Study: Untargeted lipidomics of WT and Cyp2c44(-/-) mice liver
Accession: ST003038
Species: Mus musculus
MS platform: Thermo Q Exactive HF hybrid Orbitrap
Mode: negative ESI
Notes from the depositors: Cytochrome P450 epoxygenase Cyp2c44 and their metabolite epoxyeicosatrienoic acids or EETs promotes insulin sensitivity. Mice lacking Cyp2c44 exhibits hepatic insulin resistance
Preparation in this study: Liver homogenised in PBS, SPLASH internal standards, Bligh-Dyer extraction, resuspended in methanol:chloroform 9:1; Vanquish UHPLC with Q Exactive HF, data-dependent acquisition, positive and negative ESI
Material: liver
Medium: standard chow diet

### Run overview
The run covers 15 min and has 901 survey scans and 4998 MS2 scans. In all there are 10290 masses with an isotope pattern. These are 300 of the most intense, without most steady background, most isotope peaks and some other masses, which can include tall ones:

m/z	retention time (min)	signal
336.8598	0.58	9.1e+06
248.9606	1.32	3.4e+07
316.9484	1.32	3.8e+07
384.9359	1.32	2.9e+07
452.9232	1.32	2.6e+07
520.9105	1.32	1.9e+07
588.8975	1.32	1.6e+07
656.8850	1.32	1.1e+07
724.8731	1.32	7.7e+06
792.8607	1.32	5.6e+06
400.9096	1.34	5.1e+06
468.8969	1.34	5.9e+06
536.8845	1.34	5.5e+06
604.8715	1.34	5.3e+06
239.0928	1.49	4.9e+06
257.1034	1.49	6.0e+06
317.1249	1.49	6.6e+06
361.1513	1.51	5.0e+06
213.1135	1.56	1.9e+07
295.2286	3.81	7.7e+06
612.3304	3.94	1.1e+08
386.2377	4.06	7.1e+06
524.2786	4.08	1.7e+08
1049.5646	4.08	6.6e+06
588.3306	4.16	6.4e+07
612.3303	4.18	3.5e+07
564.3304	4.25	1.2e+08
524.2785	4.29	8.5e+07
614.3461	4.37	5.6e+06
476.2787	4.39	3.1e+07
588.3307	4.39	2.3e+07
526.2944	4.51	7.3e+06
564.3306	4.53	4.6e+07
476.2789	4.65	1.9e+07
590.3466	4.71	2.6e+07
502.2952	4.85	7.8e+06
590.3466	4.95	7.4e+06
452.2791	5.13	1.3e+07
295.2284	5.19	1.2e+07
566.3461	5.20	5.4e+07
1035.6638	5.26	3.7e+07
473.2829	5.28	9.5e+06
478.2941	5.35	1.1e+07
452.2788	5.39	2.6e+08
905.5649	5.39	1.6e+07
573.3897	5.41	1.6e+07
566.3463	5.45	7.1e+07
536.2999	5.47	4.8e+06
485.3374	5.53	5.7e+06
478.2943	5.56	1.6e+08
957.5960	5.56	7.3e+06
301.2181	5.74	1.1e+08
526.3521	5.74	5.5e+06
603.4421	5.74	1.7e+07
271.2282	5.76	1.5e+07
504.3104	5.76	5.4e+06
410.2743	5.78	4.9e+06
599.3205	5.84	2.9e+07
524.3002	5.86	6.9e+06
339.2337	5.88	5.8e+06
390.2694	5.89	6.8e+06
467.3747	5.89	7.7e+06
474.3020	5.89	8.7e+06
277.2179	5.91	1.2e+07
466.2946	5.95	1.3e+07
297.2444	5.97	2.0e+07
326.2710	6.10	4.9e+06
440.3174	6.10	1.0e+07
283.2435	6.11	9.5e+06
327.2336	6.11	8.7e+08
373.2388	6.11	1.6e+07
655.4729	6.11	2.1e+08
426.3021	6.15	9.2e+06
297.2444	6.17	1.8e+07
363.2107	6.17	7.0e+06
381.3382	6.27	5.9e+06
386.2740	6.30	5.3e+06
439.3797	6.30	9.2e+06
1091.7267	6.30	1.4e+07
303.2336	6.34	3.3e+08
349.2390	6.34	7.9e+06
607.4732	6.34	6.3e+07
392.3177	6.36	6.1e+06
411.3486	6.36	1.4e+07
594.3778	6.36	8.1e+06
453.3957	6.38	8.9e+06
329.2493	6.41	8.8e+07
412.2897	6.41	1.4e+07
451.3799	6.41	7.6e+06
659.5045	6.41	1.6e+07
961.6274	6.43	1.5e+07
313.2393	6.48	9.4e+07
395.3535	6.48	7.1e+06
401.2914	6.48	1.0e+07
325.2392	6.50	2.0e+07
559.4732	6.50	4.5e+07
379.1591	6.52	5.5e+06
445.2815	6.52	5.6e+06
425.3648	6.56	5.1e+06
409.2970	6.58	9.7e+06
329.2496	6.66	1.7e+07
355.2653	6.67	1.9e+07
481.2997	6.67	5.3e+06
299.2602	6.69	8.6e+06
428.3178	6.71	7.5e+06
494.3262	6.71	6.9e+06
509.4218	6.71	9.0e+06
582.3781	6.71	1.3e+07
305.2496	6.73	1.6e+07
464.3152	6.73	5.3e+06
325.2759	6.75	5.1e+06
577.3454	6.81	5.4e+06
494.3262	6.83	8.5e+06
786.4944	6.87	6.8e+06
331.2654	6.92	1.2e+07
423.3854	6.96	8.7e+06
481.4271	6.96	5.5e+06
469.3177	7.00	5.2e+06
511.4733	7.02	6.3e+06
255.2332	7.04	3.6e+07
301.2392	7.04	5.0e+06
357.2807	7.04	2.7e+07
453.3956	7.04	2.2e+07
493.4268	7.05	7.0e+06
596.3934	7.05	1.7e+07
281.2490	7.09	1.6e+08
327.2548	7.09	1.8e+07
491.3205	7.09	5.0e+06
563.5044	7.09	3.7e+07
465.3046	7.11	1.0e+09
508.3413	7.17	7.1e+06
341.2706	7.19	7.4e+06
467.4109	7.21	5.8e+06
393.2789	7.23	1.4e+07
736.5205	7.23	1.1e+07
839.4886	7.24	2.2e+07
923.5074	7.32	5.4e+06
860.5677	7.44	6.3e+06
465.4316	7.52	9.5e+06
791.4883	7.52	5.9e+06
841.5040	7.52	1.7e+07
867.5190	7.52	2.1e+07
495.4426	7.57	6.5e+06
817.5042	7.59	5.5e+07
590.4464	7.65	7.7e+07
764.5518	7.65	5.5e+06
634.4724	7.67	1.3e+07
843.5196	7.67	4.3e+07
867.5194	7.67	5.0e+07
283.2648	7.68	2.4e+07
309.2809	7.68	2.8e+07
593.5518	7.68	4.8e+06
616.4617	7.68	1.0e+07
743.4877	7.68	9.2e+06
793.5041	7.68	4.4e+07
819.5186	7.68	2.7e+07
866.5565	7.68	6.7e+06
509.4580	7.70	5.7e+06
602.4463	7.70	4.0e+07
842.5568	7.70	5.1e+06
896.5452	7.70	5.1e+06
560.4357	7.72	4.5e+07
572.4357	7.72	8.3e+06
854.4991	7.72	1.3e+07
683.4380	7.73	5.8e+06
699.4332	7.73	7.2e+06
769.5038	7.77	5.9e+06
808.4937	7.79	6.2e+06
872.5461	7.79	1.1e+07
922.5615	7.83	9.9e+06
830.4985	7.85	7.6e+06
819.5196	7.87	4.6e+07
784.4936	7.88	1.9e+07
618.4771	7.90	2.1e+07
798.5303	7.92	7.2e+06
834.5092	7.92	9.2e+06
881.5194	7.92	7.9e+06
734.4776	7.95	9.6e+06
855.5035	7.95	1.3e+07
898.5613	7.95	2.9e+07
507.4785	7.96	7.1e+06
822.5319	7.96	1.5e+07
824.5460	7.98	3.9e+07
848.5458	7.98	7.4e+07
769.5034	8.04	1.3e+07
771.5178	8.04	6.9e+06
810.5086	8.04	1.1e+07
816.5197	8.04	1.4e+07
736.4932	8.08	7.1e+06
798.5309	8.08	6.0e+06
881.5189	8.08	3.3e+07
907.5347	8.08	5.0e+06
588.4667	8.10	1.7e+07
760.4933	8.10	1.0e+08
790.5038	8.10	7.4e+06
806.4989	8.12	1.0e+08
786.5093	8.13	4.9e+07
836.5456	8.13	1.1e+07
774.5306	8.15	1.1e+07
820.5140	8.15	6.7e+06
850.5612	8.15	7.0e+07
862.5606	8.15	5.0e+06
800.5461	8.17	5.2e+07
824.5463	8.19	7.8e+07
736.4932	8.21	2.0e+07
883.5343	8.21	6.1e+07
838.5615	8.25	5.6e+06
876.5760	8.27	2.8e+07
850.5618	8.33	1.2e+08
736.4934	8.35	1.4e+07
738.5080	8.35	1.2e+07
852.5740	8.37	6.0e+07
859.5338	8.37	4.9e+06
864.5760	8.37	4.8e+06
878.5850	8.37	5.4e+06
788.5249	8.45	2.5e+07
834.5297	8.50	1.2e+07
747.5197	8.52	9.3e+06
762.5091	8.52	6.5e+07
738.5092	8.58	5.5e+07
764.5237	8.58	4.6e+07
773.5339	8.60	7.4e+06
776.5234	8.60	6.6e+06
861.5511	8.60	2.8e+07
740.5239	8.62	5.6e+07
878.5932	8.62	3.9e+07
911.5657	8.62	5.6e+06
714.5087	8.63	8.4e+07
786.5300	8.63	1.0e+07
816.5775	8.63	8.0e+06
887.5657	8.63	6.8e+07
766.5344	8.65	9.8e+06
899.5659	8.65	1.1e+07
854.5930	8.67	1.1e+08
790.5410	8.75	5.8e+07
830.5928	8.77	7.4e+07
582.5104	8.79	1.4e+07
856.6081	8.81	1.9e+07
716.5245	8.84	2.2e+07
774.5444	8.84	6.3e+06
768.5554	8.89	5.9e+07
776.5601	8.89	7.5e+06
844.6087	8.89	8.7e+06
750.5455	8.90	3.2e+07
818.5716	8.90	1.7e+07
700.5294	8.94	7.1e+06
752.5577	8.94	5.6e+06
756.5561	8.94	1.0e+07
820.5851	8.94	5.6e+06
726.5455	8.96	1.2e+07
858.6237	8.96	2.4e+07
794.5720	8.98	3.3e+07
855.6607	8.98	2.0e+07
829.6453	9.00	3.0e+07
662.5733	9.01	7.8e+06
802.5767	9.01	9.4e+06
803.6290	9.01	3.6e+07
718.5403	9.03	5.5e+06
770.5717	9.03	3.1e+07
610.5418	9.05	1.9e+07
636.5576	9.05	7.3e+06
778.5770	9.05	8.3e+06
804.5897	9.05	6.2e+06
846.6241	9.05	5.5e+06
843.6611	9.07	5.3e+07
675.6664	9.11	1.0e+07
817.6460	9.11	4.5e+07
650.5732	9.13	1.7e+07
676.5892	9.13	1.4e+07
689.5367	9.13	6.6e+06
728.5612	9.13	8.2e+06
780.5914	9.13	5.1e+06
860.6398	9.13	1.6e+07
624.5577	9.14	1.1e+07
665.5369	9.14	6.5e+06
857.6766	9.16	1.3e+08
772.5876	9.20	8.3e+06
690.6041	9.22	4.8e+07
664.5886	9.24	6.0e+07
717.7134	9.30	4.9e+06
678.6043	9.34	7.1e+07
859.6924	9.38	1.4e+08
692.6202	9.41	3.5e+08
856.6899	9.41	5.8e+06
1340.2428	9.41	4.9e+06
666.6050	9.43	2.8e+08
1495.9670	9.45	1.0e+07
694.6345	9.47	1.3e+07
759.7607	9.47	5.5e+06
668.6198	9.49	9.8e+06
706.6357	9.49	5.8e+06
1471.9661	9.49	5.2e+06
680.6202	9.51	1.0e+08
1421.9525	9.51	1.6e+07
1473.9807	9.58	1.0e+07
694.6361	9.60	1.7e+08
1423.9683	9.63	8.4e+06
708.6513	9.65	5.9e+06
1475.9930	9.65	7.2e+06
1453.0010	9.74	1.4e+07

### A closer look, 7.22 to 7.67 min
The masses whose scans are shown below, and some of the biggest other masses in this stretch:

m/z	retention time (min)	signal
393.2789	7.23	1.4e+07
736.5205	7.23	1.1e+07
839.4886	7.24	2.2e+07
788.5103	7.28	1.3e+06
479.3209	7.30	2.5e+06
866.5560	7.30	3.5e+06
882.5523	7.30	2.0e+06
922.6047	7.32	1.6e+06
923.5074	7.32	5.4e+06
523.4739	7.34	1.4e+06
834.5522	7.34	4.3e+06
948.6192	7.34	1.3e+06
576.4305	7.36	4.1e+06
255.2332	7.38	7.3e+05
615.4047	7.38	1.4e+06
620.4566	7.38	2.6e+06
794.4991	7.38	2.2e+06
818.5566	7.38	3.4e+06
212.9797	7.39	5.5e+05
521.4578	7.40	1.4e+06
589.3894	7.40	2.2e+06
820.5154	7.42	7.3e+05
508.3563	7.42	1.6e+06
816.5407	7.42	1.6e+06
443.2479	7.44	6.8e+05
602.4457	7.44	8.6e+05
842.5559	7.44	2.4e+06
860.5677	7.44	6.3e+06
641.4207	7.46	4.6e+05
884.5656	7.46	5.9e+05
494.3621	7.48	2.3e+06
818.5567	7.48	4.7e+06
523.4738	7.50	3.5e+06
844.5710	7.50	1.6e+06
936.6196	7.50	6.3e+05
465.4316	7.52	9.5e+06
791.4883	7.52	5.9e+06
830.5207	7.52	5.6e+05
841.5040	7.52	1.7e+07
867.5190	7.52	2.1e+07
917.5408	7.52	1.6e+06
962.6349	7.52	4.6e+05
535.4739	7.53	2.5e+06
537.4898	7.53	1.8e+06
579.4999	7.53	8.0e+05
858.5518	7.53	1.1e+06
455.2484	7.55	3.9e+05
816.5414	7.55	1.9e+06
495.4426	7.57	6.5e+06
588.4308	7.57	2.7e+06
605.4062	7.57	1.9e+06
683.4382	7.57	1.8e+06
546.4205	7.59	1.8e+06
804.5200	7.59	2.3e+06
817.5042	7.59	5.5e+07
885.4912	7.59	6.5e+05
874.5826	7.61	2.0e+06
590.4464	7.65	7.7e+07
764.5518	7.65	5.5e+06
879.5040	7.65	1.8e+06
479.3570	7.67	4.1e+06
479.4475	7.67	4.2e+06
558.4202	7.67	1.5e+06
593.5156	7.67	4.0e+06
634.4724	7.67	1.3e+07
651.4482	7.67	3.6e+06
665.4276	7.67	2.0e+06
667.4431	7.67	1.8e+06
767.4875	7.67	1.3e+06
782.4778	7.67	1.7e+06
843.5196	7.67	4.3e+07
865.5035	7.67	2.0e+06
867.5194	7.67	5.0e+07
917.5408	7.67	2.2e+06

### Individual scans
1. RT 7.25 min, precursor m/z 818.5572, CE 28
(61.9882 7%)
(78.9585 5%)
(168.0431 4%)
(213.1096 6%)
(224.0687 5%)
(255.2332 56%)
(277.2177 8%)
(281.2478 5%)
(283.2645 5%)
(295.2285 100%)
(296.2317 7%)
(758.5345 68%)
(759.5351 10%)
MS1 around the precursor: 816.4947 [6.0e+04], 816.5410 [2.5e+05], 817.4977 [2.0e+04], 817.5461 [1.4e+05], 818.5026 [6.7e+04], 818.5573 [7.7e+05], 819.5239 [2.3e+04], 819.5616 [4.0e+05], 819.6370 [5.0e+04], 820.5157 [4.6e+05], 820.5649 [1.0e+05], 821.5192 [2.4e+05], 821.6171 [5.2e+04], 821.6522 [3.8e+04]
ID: Tentatively the lipid PC 34:2;O (C42H80NO9P, [M+HCOO]-).
Fragment ions: m/z 78.9585 O3P-; m/z 168.0431 C4H11NO4P-; m/z 224.0687 C7H15NO5P-; m/z 255.2332 C16H31O2-; m/z 277.2177 C18H29O2-; m/z 283.2645 C18H35O2-; m/z 295.2285 C18H31O3-; m/z 758.5345 C41H77NO9P- (loss of C2H4O2)

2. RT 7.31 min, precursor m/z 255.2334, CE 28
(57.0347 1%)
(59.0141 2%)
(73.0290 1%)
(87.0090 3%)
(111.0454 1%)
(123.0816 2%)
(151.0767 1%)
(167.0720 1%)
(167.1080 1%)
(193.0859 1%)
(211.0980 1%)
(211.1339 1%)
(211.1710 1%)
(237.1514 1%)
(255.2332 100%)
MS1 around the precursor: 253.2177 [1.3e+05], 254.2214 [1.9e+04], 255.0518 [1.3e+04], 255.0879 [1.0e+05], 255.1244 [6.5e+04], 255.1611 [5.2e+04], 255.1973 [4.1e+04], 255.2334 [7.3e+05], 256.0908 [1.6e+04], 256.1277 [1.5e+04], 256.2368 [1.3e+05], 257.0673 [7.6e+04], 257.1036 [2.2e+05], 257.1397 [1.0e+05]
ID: Ion C16H31O2-, likely [M-H]- of C16H32O2; structure open.

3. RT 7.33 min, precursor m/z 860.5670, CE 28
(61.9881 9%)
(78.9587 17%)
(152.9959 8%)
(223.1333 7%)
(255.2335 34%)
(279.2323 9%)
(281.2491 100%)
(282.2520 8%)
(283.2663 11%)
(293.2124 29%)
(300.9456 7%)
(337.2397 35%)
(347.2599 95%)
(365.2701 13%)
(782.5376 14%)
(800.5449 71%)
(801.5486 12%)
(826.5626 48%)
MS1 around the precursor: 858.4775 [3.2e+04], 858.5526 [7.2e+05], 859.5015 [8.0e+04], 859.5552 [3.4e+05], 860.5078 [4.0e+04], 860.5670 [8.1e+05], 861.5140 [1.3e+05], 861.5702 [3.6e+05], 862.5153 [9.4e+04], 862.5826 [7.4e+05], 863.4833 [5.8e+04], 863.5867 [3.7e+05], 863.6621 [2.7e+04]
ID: Losses from the precursor: C2H4O2 to 800.5449.

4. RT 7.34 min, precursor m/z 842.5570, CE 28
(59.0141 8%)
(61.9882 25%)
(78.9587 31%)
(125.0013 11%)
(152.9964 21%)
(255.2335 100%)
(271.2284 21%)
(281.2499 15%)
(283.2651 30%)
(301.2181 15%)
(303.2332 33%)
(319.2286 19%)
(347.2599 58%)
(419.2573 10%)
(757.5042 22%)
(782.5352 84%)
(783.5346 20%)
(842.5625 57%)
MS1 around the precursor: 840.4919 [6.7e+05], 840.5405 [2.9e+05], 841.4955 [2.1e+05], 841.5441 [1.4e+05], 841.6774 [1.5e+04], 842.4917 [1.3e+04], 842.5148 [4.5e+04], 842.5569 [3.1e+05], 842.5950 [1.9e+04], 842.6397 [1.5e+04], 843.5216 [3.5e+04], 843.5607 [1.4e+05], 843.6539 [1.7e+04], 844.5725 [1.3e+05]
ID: Losses from the precursor: C2H4O2 to 782.5352. Low-mass fragments fit 59.0141 C2H3O2-.

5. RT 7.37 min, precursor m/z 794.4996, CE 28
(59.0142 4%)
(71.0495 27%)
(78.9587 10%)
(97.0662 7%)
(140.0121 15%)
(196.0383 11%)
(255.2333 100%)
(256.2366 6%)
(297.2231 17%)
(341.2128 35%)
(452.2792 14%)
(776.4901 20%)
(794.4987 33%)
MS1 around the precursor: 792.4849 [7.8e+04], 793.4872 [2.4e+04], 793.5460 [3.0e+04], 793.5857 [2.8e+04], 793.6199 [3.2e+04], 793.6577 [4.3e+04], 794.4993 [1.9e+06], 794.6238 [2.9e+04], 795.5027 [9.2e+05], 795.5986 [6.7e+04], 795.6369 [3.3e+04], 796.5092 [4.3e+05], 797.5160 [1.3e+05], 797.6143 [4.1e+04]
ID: Ion C43H73NO10P-, likely [M-H]- of C43H74NO10P; structure open. Likely class: Glycerophospholipids.
Fragment ions: m/z 59.0142 C2H3O2-; m/z 71.0495 C4H7O-; m/z 78.9587 O3P-; m/z 97.0662 C6H9O-; m/z 140.0121 C2H7NO4P-; m/z 196.0383 C5H11NO5P-; m/z 255.2333 C16H31O2-; m/z 297.2231 C21H29O-; m/z 341.2128 C22H29O3-; m/z 452.2792 C21H43NO7P-; m/z 776.4901 C43H71NO9P- (loss of H2O); m/z 794.4987 C43H73NO10P- (precursor)

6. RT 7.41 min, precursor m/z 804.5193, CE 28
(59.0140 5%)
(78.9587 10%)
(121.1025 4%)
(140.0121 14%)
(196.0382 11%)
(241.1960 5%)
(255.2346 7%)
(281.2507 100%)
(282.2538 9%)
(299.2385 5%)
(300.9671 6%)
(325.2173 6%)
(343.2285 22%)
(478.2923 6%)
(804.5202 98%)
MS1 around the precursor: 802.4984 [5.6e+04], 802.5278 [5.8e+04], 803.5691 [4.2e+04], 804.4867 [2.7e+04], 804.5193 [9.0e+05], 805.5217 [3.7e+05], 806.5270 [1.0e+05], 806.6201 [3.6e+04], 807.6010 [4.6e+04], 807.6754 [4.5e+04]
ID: The ion is C45H75NO9P-.

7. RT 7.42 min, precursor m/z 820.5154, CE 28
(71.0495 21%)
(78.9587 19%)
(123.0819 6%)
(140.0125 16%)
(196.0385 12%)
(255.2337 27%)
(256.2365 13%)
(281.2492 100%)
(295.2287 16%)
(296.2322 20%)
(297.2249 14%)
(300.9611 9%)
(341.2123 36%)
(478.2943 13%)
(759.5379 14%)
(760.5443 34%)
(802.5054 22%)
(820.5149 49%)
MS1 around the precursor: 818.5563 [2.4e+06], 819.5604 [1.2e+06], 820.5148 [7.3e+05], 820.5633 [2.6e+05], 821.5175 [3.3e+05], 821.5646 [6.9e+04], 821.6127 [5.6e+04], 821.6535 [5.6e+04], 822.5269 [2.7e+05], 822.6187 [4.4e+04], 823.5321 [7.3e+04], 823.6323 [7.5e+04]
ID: Tentatively the lipid PE 38:4;O2 (C43H78NO10P, [M+Na-2H]-). This ion alone may not settle the call.
Fragment ions: m/z 71.0495 C4H7O-; m/z 78.9587 O3P-; m/z 123.0819 C8H11O-; m/z 255.2337 C16H31O2-; m/z 281.2492 C18H33O2-; m/z 295.2287 C18H31O3-; m/z 341.2123 C22H29O3-; m/z 820.5149 C43H76NNaO10P- (precursor)

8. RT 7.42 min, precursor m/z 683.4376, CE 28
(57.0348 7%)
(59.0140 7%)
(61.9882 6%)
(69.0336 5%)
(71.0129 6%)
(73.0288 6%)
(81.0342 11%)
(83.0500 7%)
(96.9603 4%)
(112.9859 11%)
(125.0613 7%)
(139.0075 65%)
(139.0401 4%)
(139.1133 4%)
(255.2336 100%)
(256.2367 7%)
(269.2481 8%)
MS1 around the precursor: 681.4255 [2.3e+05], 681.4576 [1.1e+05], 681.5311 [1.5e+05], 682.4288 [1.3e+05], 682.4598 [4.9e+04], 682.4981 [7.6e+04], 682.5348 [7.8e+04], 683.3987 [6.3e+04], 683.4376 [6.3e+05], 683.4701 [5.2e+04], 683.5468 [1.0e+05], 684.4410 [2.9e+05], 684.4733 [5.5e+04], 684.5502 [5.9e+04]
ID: Low-mass fragments fit 125.0613 C7H9O2-, 83.0500 C5H7O-, 59.0140 C2H3O2-, 57.0348 C3H5O-.

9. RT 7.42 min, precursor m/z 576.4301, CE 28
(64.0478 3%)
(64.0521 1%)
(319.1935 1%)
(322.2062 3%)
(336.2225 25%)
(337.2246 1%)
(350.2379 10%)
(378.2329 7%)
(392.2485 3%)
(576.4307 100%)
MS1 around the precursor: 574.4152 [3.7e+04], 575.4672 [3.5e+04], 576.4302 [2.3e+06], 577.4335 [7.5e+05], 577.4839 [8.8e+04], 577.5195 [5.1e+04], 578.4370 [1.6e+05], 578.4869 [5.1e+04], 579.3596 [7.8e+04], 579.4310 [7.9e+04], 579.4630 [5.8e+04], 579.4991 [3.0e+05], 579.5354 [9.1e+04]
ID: Best ion formula, uncertain: C31H62NO6S-.
Fragment ions: m/z 322.2062 C15H32NO4S-; m/z 336.2225 C16H34NO4S-; m/z 350.2379 C17H36NO4S-; m/z 378.2329 C18H36NO5S-; m/z 392.2485 C19H38NO5S-; m/z 576.4307 C31H62NO6S- (precursor)

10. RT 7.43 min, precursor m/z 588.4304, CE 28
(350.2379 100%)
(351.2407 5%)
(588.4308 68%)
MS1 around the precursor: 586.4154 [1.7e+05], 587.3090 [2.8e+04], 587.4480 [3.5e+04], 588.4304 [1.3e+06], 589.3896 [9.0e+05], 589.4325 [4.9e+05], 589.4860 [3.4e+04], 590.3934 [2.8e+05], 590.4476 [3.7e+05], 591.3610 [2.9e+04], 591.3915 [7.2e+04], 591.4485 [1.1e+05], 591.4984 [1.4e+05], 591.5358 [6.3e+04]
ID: Ion C32H62NO6S-, likely [M-H]- of C32H63NO6S; structure open. Likely class: Fatty Acyls.
Fragment ions: m/z 350.2379 C17H36NO4S-; m/z 588.4308 C32H62NO6S- (precursor)

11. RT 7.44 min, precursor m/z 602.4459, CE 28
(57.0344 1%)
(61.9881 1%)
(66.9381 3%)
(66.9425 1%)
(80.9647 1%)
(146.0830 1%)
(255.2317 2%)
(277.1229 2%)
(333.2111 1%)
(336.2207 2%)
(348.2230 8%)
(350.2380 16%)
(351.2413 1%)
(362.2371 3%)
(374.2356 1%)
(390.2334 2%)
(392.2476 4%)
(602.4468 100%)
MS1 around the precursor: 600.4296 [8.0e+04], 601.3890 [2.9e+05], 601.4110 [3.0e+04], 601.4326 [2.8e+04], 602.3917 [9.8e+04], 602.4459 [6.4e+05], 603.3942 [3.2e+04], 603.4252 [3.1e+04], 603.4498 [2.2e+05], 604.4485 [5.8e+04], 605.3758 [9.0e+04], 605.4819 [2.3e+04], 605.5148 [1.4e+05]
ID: Best ion formula, uncertain: C33H64NO6S-.
Possible structures for C33H65NO6S [M-H]- (probability): CCCCCCC=CCCCCCCC(O)C(=O)N(CC(O)CCCCCCCCCCCCCC)CS(=O)(=O)O, p=8%; CCCCCCCCC=CCCCCC(O)C(=O)NC(CS(=O)(=O)O)C(O)CCCCCCCCCCCCCC, p=3%; not listed, p=89%
Fragment ions: m/z 57.0344 C3H5O-; m/z 80.9647 HO3S-; m/z 146.0830 C6H12NO3-; m/z 333.2111 C17H33O4S-; m/z 336.2207 C16H34NO4S-; m/z 348.2230 C17H34NO4S-; m/z 350.2380 C17H36NO4S-; m/z 362.2371 C18H36NO4S-; m/z 390.2334 C19H36NO5S-; m/z 392.2476 C19H38NO5S-; m/z 602.4468 C33H64NO6S- (precursor)

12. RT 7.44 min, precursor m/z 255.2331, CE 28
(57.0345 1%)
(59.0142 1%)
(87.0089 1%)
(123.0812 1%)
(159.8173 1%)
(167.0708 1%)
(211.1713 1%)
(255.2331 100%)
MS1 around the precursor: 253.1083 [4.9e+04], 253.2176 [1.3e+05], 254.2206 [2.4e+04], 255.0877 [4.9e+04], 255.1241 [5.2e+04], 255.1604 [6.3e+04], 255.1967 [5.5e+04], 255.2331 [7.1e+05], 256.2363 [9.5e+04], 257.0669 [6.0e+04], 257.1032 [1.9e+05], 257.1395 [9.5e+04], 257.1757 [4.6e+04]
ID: The ion is C16H31O2-. Likely class: Fatty Acyls. Possibly formed in the source.
Fragment ions: m/z 57.0345 C3H5O-; m/z 59.0142 C2H3O2-; m/z 123.0812 C8H11O-; m/z 211.1713 C13H23O2- (loss of C3H8); m/z 255.2331 C16H31O2- (precursor)

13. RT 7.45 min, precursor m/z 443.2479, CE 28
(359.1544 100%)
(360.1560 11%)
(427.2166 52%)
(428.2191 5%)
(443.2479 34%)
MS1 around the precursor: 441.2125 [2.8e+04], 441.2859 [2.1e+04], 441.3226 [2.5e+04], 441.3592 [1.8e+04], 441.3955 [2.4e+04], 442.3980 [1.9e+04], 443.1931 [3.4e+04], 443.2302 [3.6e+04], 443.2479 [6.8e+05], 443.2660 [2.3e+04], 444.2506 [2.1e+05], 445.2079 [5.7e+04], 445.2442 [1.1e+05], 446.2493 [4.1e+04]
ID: Ranked ion formulas (unconfirmed): C23H39O6S- 0.88. If right, neutral C23H40O6S, [M-H]-. Assuming C23H39O6S-: assigned ions: 427.2166 C22H35O6S-, 359.1544 C17H27O6S-.

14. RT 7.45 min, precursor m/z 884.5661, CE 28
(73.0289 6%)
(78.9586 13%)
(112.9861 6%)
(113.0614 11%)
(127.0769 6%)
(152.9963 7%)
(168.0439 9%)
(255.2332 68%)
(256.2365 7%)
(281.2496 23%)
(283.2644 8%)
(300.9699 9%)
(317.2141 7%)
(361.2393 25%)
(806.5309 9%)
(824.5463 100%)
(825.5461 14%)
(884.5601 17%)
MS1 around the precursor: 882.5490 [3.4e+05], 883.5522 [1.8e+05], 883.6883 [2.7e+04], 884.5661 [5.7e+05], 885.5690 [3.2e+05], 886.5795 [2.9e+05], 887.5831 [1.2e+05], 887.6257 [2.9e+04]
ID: Tentatively the lipid PC 38:5;O2 (C46H82NO10P, [M+HCOO]-).
Fragment ions: m/z 73.0289 C3H5O2-; m/z 78.9586 O3P-; m/z 113.0614 C6H9O2-; m/z 127.0769 C7H11O2-; m/z 152.9963 C3H6O5P-; m/z 168.0439 C4H11NO4P-; m/z 255.2332 C16H31O2-; m/z 281.2496 C18H33O2-; m/z 283.2644 C18H35O2-; m/z 361.2393 C22H33O4-; m/z 824.5463 C45H79NO10P- (loss of C2H4O2); m/z 884.5601 C47H83NO12P- (precursor)

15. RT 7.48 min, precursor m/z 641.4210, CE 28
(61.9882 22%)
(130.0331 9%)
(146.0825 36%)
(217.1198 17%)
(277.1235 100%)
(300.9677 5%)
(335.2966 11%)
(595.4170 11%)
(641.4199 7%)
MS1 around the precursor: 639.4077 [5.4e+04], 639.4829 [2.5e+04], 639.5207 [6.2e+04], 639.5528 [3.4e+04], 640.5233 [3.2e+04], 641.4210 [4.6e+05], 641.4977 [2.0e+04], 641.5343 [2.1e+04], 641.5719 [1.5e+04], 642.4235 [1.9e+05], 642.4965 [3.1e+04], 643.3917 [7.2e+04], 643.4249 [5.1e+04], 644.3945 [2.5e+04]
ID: Losses from the precursor: CH2O2 to 595.4170. Low-mass fragments fit 146.0825 C6H12NO3-. Ranked ion formulas (unconfirmed): C34H61N2O7S- 0.41.

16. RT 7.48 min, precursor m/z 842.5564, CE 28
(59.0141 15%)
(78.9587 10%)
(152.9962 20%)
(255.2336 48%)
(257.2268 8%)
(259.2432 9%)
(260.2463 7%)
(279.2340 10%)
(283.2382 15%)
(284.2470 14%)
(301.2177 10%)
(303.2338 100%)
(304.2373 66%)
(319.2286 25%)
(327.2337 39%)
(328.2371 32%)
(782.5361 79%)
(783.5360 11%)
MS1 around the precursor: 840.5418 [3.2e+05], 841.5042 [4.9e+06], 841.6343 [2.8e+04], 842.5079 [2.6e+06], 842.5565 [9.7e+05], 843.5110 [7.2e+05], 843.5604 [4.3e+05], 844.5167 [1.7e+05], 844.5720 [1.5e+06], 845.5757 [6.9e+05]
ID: Best ion formula, uncertain: C45H81NO11P-. Likely class: Glycerophospholipids. The spectrum may be mixed.
Fragment ions: m/z 59.0141 C2H3O2-; m/z 78.9587 O3P-; m/z 152.9962 C3H6O5P-; m/z 255.2336 C16H31O2-; m/z 259.2432 C19H31-; m/z 279.2340 C18H31O2-; m/z 301.2177 C20H29O2-; m/z 303.2338 C20H31O2-; m/z 319.2286 C20H31O3-; m/z 327.2337 C22H31O2-; m/z 782.5361 C43H77NO9P- (loss of C2H4O2)

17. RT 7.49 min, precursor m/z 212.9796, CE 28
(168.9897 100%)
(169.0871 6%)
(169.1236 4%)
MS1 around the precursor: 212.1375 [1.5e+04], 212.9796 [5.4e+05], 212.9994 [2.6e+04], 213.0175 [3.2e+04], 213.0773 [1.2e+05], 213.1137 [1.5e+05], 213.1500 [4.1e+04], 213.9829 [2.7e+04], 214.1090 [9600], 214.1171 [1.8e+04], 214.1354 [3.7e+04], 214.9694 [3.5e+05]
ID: [M-H]- of C4HF7O2; probably PFBA, O=C(O)C(F)(F)C(F)(F)C(F)(F)F or a near isomer.
Possible structures for C4HF7O2 [M-H]- (probability): PFBA, O=C(O)C(F)(F)C(F)(F)C(F)(F)F, p=49%; not listed, p=51%
Fragment ions: m/z 168.9897 C3F7- (loss of CO2)

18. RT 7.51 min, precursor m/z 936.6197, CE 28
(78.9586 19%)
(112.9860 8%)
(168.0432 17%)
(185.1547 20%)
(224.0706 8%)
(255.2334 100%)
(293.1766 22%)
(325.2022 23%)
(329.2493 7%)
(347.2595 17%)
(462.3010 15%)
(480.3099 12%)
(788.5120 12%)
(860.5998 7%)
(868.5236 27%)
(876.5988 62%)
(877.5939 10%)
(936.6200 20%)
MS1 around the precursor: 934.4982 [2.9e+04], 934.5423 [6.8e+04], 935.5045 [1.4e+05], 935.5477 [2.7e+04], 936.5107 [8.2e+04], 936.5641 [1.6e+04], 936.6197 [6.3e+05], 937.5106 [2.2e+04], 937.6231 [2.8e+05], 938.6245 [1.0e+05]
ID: Losses from the precursor: C2H4O2 to 876.5988.

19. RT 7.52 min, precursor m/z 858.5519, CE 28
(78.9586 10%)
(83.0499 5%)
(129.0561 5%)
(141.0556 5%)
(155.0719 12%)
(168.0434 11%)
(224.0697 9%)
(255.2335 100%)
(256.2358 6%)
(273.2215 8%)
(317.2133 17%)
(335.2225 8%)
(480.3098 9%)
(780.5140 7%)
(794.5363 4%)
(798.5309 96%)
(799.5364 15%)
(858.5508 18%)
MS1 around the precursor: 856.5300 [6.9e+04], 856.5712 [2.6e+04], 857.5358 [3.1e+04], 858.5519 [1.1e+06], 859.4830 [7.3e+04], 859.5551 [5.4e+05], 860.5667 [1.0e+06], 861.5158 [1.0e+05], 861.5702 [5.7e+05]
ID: Likely the lipid PC 36:4;O2 (C44H80NO10P, [M+HCOO]-).
Fragment ions: m/z 78.9586 O3P-; m/z 83.0499 C5H7O-; m/z 129.0561 C6H9O3-; m/z 141.0556 C7H9O3-; m/z 155.0719 C8H11O3-; m/z 168.0434 C4H11NO4P-; m/z 224.0697 C7H15NO5P-; m/z 255.2335 C16H31O2-; m/z 317.2133 C20H29O3-; m/z 335.2225 C20H31O4-; m/z 480.3098 C23H47NO7P-; m/z 794.5363 C44H77NO9P- (loss of CH2O2 + H2O); m/z 798.5309 C43H77NO10P- (loss of C2H4O2); m/z 858.5508 C45H81NO12P- (precursor)

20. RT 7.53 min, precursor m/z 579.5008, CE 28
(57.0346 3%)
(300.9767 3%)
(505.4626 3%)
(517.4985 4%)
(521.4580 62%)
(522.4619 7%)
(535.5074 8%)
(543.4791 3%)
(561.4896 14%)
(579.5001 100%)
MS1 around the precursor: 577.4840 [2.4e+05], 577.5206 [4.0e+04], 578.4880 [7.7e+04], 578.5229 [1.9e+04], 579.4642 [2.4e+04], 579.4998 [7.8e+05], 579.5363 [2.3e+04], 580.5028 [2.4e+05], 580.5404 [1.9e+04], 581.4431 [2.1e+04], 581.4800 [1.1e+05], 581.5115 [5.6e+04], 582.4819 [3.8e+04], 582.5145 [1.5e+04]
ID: Ion C36H67O5-, likely [M-H]- of C36H68O5; structure open.
Fragment ions: m/z 57.0346 C3H5O-; m/z 505.4626 C33H61O3- (loss of C3H6O2); m/z 517.4985 C35H65O2- (loss of CH2O3); m/z 521.4580 C33H61O4- (loss of C3H6O); m/z 543.4791 C36H63O3- (loss of 2 H2O); m/z 561.4896 C36H65O4- (loss of H2O); m/z 579.5001 C36H67O5- (precursor)

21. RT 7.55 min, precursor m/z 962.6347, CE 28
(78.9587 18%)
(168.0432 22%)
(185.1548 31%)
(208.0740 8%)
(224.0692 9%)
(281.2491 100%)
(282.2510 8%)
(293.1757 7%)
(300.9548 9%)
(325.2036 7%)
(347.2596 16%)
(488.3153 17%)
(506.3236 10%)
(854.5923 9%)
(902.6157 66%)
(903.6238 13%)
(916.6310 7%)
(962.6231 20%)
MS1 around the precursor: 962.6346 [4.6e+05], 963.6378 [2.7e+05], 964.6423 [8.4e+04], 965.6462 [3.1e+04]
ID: Losses from the precursor: C2H4O2 to 902.6157.

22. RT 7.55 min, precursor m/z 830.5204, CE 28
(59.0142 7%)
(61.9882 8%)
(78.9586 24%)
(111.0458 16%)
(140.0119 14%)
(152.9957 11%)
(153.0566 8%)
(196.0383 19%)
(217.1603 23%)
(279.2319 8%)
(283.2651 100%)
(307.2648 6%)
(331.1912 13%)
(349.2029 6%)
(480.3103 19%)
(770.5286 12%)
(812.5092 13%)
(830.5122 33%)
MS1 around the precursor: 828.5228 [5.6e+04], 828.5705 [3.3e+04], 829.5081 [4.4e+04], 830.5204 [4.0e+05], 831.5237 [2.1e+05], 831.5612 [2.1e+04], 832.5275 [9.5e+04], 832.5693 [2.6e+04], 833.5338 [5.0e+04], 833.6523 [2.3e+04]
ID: [M-H]- of C43H78NO12P; a weak lead is CCCCCCCCC=CCCCCCCCC(=O)OCC(COP(=O)(O)OCCN)OC(=O)CCCC=CCC1C(O)CC(O)OC1C=CC(O)CCCCC or something close to it.
Fragment ions: m/z 59.0142 C2H3O2-; m/z 78.9586 O3P-; m/z 111.0458 C6H7O2-; m/z 140.0119 C2H7NO4P-; m/z 152.9957 C3H6O5P-; m/z 153.0566 C8H9O3-; m/z 196.0383 C5H11NO5P-; m/z 217.1603 C15H21O-; m/z 283.2651 C18H35O2-; m/z 307.2648 C20H35O2-; m/z 331.1912 C20H27O4-; m/z 349.2029 C20H29O5-; m/z 480.3103 C23H47NO7P-; m/z 812.5092 C43H75NO11P- (loss of H2O); m/z 830.5122 C43H77NO12P- (precursor)

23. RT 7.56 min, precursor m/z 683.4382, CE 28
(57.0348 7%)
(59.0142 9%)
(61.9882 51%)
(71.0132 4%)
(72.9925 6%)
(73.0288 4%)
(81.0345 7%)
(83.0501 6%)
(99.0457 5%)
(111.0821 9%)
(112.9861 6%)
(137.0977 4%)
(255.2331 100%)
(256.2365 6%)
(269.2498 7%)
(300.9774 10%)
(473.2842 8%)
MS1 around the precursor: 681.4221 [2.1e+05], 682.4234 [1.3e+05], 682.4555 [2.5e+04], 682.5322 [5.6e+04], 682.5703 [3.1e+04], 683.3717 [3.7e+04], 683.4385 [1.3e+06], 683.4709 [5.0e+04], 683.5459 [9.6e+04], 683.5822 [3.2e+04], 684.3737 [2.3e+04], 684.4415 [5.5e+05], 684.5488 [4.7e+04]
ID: Best ion formula, uncertain: C37H63O11-. This ion alone may not settle the call.
Fragment ions: m/z 57.0348 C3H5O-; m/z 59.0142 C2H3O2-; m/z 71.0132 C3H3O2-; m/z 72.9925 C2HO3-; m/z 73.0288 C3H5O2-; m/z 81.0345 C5H5O-; m/z 83.0501 C5H7O-; m/z 99.0457 C5H7O2-; m/z 111.0821 C7H11O-; m/z 137.0977 C9H13O-; m/z 255.2331 C16H31O2-; m/z 269.2498 C17H33O2-

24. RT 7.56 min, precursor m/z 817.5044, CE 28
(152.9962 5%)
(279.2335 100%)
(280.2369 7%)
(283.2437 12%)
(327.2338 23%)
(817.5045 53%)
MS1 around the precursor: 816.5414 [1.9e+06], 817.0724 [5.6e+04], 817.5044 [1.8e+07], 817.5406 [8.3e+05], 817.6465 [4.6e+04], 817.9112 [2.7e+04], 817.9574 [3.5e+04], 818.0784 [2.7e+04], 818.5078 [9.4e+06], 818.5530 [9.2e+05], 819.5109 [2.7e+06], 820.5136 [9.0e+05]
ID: [M-H]- of PG 18:2_22:6, C46H75O10P (rule-based lipid annotation).
Fragment ions: m/z 152.9962 C3H6O5P-; m/z 279.2335 C18H31O2-; m/z 283.2437 C21H31-; m/z 327.2338 C22H31O2-; m/z 817.5045 C46H74O10P- (precursor)

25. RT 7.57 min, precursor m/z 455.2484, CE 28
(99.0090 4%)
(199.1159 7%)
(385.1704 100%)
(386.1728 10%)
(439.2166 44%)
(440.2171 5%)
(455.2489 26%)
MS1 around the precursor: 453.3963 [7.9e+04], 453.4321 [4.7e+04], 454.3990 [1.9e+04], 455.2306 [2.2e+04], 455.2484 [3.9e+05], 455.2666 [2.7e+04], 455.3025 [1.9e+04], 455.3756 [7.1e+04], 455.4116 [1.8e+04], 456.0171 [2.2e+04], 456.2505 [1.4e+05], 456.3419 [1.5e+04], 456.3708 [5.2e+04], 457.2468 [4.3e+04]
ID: Ranked ion formulas (unconfirmed): C24H39O6S- 0.86. If right, neutral C24H40O6S, [M-H]-. Assuming C24H39O6S-: assigned ions: 439.2166 C23H35O6S-, 385.1704 C19H29O6S-, 199.1159 C11H19OS-, 99.0090 C4H3O3-.

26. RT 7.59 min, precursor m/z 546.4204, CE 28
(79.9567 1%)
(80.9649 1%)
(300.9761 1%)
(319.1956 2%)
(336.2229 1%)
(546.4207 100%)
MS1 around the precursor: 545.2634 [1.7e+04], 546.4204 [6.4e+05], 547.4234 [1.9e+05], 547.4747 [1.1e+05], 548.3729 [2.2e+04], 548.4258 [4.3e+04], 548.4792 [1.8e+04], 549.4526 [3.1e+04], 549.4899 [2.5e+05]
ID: Ion C30H60NO5S-, likely [M-H]- of C30H61NO5S; structure open. Likely class: Fatty Acyls.
Possible structures for C30H61NO5S [M-H]- (probability): 3-hydroxy-2-(tetradecanoylamino)hexadecane-1-sulfonic acid, CCCCCCCCCCCCCC(=O)NC(CS(=O)(=O)O)C(O)CCCCCCCCCCCCC, p=43%; 1-(dodecylamino)-10-hydroxy-1-oxooctadecane-9-sulfonic acid, CCCCCCCCCCCCN=C(O)CCCCCCCC(C(O)CCCCCCCC)S(=O)(=O)O, p=7%; not listed, p=50%
Fragment ions: m/z 80.9649 HO3S-; m/z 319.1956 C16H31O4S-; m/z 336.2229 C16H34NO4S-; m/z 546.4207 C30H60NO5S- (precursor)

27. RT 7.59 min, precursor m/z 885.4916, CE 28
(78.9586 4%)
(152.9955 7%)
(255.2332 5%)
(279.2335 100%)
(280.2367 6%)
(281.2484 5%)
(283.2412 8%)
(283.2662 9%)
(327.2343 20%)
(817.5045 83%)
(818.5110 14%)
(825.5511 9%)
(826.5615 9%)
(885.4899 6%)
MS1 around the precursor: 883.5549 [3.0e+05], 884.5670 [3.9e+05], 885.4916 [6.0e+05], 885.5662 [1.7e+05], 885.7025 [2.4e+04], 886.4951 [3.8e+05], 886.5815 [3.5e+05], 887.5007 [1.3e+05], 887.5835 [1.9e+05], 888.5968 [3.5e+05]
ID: Comes out with scan 24, and together they fit one molecule, C46H75O10P, as [M-H]- there and [M-H+HCOONa]- here. That would make the ion C47H75NaO12P-.
Fragment ions: m/z 78.9586 O3P-; m/z 255.2332 C16H31O2-; m/z 279.2335 C18H31O2-; m/z 281.2484 C18H33O2-; m/z 327.2343 C22H31O2-; m/z 818.5110 C46H75O10P-•; m/z 885.4899 C47H75NaO12P- (precursor)

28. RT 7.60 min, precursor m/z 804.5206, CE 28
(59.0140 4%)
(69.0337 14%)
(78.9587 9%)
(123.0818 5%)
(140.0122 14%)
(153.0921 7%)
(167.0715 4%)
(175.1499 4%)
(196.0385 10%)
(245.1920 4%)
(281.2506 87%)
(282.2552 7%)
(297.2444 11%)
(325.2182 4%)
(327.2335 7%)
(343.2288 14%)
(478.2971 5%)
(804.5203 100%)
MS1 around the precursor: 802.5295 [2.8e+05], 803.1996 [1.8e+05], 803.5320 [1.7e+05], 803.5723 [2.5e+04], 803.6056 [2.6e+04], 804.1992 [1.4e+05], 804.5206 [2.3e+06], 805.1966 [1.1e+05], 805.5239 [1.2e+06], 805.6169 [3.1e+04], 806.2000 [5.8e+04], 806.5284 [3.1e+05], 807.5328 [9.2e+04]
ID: The ion is C45H75NO9P-.

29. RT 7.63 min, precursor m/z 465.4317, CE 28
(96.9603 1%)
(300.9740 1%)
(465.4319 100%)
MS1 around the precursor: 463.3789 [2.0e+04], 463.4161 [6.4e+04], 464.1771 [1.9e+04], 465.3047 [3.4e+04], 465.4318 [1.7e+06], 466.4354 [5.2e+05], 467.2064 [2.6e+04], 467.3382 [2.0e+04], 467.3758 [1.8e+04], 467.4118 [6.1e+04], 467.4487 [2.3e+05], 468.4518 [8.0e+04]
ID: The ion is C30H57O3-. Possibly formed in the source.

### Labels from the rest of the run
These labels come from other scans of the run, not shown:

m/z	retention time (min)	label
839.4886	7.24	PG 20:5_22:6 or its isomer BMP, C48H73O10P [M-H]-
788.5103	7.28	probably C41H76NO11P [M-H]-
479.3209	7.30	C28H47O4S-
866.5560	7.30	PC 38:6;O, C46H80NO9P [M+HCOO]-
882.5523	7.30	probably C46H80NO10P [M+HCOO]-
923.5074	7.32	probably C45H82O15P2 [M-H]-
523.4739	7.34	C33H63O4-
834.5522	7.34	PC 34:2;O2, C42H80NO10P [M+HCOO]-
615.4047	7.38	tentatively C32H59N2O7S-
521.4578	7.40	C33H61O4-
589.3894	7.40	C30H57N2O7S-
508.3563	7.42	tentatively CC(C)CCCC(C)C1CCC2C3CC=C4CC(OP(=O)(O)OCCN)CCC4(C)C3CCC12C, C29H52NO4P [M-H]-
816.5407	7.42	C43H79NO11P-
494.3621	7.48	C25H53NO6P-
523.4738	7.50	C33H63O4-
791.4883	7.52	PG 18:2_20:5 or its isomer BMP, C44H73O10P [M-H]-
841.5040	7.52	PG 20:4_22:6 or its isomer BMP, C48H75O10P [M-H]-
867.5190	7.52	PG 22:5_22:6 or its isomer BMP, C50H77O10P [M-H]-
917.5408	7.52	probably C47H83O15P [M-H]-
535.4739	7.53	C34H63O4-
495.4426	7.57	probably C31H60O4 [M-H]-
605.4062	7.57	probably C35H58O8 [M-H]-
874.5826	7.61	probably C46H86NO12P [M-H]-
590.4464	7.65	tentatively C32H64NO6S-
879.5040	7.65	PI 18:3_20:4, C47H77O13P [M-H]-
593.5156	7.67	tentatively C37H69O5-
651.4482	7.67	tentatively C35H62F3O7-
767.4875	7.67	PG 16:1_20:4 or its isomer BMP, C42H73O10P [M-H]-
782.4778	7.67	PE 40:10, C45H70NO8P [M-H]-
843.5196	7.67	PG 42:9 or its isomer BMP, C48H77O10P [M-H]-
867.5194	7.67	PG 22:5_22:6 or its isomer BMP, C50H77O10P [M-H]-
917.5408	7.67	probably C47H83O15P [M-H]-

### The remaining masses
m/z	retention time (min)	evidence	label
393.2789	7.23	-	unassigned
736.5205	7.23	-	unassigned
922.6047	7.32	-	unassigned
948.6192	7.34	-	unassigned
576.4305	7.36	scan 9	tentatively C31H62NO6S-
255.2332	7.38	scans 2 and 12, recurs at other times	probably C16H32O2 [M-H]- (perhaps background, or a peak's tail)
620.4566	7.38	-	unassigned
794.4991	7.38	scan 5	probably C43H74NO10P [M-H]-
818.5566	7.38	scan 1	tentatively PC 34:2;O, C42H80NO9P [M+HCOO]-
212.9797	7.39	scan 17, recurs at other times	likely PFBA or an isomer, C4HF7O2 [M-H]-, usually a lab contaminant (perhaps background, or a peak's tail)
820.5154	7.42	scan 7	tentatively PE 38:4;O2, C43H78NO10P [M+Na-2H]-
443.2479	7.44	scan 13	unassigned
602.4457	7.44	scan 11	tentatively C33H64NO6S-
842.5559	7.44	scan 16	tentatively C45H81NO11P- (the spectrum may be mixed)
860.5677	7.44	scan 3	unassigned
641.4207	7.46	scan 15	unassigned
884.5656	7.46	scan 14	tentatively PC 38:5;O2, C46H82NO10P [M+HCOO]-
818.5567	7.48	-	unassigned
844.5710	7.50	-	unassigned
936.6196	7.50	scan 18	unassigned
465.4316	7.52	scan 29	probably C30H57O3-
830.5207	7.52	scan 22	tentatively CCCCCCCCC=CCCCCCCCC(=O)OCC(COP(=O)(O)OCCN)OC(=O)CCCC=CCC1C(O)CC(O)OC1C=CC(O)CCCCC or an isomer, C43H78NO12P [M-H]-
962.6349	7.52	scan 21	unassigned
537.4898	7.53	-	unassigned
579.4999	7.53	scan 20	probably C36H68O5 [M-H]-
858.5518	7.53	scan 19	likely PC 36:4;O2, C44H80NO10P [M+HCOO]-
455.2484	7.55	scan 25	unassigned
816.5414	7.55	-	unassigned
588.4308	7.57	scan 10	probably C32H63NO6S [M-H]-
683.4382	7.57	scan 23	tentatively C37H63O11-
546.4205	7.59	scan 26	probably C30H61NO5S [M-H]-
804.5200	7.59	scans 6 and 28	probably C45H75NO9P-
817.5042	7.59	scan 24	PG 18:2_22:6 or its isomer BMP, C46H75O10P [M-H]-
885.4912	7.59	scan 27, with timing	probably [M-H+HCOONa]- of the molecule that gives 817.5042 (PG 18:2_22:6 or its isomer BMP)
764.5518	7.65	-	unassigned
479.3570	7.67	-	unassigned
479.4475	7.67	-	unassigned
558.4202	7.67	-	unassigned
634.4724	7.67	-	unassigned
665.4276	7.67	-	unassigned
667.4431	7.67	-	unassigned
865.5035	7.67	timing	probably [M+Na-2H]- of the molecule that gives 843.5196 (PG 42:9 or its isomer BMP)

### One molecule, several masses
- At 7.59 min, 2 masses probably come from one molecule, PG 18:2_22:6 or its isomer BMP (C46H75O10P): 817.5042 [M-H]- and 885.4912 [M-H+HCOONa]-.
- At 7.67 min, 2 masses probably come from one molecule, PG 42:9 or its isomer BMP (C48H77O10P): 843.5196 [M-H]- and 865.5035 [M+Na-2H]-.